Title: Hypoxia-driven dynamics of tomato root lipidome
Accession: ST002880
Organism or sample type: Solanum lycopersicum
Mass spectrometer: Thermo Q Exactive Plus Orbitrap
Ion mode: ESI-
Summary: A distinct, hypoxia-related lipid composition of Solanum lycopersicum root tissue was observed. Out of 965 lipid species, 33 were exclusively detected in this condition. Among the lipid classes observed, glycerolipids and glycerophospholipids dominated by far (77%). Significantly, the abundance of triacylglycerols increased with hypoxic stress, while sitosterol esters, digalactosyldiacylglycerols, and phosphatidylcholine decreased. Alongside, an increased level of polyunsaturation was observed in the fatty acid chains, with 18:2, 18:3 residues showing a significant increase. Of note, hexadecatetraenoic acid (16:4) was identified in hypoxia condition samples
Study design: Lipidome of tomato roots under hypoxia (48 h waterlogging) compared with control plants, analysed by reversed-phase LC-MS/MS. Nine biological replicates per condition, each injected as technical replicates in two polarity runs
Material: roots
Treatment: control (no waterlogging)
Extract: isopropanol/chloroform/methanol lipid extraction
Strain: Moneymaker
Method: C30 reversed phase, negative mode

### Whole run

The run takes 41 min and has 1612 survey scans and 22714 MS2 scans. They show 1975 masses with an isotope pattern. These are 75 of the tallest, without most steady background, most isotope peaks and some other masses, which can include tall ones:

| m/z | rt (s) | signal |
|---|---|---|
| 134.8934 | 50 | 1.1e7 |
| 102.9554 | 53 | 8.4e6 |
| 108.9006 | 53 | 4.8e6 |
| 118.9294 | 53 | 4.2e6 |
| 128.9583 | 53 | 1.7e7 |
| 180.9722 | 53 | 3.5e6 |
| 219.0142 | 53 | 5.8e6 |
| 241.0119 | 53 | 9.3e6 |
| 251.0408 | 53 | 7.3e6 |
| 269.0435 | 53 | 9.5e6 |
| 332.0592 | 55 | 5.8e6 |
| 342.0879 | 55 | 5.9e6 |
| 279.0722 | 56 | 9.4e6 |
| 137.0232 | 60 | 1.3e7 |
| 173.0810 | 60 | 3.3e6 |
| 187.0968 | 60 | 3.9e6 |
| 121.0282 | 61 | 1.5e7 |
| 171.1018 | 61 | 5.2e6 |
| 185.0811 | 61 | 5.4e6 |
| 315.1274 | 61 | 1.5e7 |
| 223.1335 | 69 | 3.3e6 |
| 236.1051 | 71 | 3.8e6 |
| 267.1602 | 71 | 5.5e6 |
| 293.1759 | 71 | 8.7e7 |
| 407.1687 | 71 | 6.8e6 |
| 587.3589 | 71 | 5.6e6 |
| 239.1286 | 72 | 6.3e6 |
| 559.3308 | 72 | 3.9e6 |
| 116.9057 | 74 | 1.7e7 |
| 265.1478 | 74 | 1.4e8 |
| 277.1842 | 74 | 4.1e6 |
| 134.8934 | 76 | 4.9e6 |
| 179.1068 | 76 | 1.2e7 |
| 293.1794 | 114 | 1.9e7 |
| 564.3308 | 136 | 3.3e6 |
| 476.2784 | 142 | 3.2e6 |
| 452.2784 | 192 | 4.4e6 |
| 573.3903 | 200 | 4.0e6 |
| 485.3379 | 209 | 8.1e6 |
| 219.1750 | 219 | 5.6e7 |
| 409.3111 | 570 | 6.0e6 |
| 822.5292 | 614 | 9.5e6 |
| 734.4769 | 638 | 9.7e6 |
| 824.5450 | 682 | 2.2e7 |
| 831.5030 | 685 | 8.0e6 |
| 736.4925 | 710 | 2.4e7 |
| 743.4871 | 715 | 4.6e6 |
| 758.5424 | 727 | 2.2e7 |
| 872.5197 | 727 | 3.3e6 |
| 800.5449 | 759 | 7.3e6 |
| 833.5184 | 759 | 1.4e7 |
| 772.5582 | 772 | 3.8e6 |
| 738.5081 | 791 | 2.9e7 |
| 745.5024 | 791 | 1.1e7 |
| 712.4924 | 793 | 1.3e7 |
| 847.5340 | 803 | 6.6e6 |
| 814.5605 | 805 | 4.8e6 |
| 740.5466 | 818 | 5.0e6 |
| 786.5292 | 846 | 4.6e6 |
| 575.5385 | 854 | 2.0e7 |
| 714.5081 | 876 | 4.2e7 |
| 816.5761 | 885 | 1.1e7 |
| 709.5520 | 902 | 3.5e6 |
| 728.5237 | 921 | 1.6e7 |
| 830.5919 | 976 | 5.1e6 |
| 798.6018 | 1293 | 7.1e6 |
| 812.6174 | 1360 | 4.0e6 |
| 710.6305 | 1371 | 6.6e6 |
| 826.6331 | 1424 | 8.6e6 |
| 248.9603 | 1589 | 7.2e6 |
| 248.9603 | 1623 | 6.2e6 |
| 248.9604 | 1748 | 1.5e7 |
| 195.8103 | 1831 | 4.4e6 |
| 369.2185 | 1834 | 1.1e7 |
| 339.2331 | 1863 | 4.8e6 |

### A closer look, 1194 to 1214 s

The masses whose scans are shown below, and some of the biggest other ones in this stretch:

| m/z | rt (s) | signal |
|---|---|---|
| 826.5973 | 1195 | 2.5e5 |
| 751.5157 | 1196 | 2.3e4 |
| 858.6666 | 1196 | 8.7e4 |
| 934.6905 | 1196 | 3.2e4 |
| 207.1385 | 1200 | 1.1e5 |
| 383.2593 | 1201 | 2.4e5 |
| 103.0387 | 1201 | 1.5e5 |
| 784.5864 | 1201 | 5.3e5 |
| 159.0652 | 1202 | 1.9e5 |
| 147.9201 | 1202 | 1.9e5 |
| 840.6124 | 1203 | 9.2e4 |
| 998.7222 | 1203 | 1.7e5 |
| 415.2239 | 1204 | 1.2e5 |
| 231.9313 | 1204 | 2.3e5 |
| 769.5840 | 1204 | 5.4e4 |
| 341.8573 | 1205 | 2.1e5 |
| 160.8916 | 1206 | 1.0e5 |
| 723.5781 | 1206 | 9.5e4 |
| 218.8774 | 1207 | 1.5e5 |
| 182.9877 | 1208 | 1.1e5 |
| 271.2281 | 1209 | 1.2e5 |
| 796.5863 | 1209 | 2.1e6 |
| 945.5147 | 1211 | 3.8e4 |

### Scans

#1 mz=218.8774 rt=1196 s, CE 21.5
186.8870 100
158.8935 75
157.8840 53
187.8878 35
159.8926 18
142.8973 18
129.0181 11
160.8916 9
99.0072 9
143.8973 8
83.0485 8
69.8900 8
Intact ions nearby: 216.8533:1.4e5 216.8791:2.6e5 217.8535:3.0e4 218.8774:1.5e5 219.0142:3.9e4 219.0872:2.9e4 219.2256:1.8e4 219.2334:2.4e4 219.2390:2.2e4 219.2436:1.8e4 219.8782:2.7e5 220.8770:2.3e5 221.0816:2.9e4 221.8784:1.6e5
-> Likely inorganic or metal-containing ion.

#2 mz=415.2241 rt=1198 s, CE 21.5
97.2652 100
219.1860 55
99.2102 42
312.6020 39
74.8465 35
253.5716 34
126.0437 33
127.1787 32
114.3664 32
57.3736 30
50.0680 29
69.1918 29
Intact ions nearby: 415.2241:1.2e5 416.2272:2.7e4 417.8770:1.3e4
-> Tentative composition C23H31N2O5-. Much of the strong signal is not assigned to this ion.

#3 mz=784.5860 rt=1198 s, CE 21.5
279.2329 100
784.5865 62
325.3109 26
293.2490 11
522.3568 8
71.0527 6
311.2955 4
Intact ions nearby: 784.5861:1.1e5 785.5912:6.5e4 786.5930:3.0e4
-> Ion C44H83NO8P-, likely [M-H]- of C44H84NO8P; structure open. Class: Glycerophospholipids.
Assigned peaks: 784.5865 = precursor | 522.3568 = C26H53NO7P- | 325.3109 = C21H41O2- | 311.2955 = C20H39O2- | 293.2490 = C19H33O2- | 279.2329 = C18H31O2-

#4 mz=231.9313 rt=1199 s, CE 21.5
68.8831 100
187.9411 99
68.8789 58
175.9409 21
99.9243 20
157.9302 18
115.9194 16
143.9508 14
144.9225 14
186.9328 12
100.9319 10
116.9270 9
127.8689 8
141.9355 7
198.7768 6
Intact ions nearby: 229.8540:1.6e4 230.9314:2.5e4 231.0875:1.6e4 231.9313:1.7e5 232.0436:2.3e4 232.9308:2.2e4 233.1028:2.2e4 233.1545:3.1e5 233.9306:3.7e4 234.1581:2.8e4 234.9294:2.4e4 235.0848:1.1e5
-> Likely inorganic or metal-containing ion.

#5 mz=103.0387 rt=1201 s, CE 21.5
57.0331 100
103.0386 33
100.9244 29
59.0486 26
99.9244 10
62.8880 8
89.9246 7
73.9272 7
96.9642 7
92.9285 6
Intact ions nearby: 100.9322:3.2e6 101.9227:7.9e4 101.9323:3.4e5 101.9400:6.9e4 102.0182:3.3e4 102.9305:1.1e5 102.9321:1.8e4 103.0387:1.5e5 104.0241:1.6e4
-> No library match. Formula: undetermined. Precursor loses CH2O2 to 57.0331. The spectrum may be mixed.

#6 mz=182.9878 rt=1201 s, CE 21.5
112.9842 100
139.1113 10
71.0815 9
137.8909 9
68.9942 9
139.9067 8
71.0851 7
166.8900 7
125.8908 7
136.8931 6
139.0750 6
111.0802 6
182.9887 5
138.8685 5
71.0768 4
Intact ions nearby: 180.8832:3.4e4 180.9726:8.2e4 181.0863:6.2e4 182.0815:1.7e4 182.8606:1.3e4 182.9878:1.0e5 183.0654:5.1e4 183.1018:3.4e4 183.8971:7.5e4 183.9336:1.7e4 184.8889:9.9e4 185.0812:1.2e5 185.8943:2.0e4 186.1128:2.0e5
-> Likely inorganic or metal-containing ion.

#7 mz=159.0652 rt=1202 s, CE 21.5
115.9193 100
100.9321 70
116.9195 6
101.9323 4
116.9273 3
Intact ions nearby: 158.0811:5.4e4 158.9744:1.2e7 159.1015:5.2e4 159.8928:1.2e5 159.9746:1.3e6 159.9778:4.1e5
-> Likely inorganic or metal-containing ion. The spectrum may be mixed.

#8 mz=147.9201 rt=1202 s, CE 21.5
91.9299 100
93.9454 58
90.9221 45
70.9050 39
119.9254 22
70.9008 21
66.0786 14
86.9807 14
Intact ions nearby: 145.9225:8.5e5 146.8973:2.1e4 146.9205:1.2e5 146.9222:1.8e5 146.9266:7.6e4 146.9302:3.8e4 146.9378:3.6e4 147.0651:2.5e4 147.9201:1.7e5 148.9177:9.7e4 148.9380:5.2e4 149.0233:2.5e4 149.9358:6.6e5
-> Likely inorganic or metal-containing ion.

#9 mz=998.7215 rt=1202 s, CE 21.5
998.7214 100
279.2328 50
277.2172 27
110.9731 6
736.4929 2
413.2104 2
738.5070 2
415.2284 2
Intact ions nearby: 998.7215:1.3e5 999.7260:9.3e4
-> Ion C59H101NO9P-, likely [M-H]- of C59H102NO9P; structure open. Class: Glycerophospholipids.
Assigned peaks: 998.7214 = precursor | 736.4929 = C41H71NO8P- | 413.2104 = C21H34O6P- | 279.2328 = C18H31O2- | 277.2172 = C18H29O2-

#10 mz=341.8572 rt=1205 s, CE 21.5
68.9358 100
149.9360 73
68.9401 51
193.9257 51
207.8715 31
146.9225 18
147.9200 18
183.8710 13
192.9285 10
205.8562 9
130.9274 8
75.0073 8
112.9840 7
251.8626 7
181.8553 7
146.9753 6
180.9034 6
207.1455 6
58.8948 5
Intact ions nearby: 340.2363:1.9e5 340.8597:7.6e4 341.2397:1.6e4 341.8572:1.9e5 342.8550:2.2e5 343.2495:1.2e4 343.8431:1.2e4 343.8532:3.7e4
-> Likely inorganic or metal-containing ion.

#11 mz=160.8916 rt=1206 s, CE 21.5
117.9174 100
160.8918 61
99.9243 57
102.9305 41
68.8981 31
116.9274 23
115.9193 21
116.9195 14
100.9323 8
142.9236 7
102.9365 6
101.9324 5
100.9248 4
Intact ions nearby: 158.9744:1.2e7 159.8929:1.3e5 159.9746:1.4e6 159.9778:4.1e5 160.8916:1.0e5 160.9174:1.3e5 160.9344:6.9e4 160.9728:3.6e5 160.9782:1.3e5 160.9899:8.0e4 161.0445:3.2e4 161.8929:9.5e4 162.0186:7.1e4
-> Likely inorganic or metal-containing ion. The spectrum may be mixed.

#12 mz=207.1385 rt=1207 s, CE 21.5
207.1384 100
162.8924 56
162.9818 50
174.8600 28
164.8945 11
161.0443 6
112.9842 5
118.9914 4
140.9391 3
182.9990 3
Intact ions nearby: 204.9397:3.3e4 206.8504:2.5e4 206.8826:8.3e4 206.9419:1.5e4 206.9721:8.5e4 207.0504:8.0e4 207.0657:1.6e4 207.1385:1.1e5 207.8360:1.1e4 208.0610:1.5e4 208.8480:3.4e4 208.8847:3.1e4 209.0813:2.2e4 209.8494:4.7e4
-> Likely inorganic or metal-containing ion. The spectrum may be mixed.

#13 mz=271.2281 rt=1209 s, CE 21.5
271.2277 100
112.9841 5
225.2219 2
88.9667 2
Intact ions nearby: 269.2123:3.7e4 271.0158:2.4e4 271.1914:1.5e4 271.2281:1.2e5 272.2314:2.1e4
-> Tentative composition C16H31O3-.

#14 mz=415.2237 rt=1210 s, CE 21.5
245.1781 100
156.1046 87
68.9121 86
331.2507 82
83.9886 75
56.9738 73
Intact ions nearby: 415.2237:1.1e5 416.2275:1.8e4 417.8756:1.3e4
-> Tentative composition C23H31N2O5-. Another ion of the same compound would help confirm this. Much of the strong signal is not assigned to this ion.

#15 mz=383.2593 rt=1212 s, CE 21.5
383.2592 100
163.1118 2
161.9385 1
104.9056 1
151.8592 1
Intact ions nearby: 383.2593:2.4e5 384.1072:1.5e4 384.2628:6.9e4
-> The ion is C25H35O3-. A better scan would help confirm this.

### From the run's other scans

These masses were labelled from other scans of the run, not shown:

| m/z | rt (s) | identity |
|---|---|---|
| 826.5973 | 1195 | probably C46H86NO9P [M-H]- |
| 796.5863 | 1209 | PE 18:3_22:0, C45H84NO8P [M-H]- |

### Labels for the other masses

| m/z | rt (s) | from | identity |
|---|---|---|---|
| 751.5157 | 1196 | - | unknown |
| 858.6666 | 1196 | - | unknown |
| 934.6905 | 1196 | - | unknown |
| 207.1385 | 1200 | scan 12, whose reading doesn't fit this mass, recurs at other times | unknown (perhaps background, or a peak's tail) |
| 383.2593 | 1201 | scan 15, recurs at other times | probably C25H35O3- (perhaps background, or a peak's tail) |
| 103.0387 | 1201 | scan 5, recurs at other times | unknown (perhaps background, or a peak's tail) |
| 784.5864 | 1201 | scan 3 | probably C44H84NO8P [M-H]- |
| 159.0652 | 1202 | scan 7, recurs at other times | probably an inorganic or metal-containing ion (perhaps background, or a peak's tail) |
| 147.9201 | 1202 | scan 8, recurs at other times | probably an inorganic or metal-containing ion (perhaps background, or a peak's tail) |
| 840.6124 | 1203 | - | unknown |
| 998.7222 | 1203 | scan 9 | probably C59H102NO9P [M-H]- |
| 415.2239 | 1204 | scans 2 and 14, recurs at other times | tentatively C23H31N2O5- (the spectrum may be mixed) (perhaps background, or a peak's tail) |
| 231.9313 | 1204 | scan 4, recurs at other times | probably an inorganic or metal-containing ion (perhaps background, or a peak's tail) |
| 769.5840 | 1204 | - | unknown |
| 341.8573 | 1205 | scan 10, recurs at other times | probably an inorganic or metal-containing ion (perhaps background, or a peak's tail) |
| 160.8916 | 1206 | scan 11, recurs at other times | probably an inorganic or metal-containing ion (perhaps background, or a peak's tail) |
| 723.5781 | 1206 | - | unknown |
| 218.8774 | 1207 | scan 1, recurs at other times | probably an inorganic or metal-containing ion (perhaps background, or a peak's tail) |
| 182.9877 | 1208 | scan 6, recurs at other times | probably an inorganic or metal-containing ion (perhaps background, or a peak's tail) |
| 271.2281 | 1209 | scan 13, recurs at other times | tentatively C16H31O3- (perhaps background, or a peak's tail) |
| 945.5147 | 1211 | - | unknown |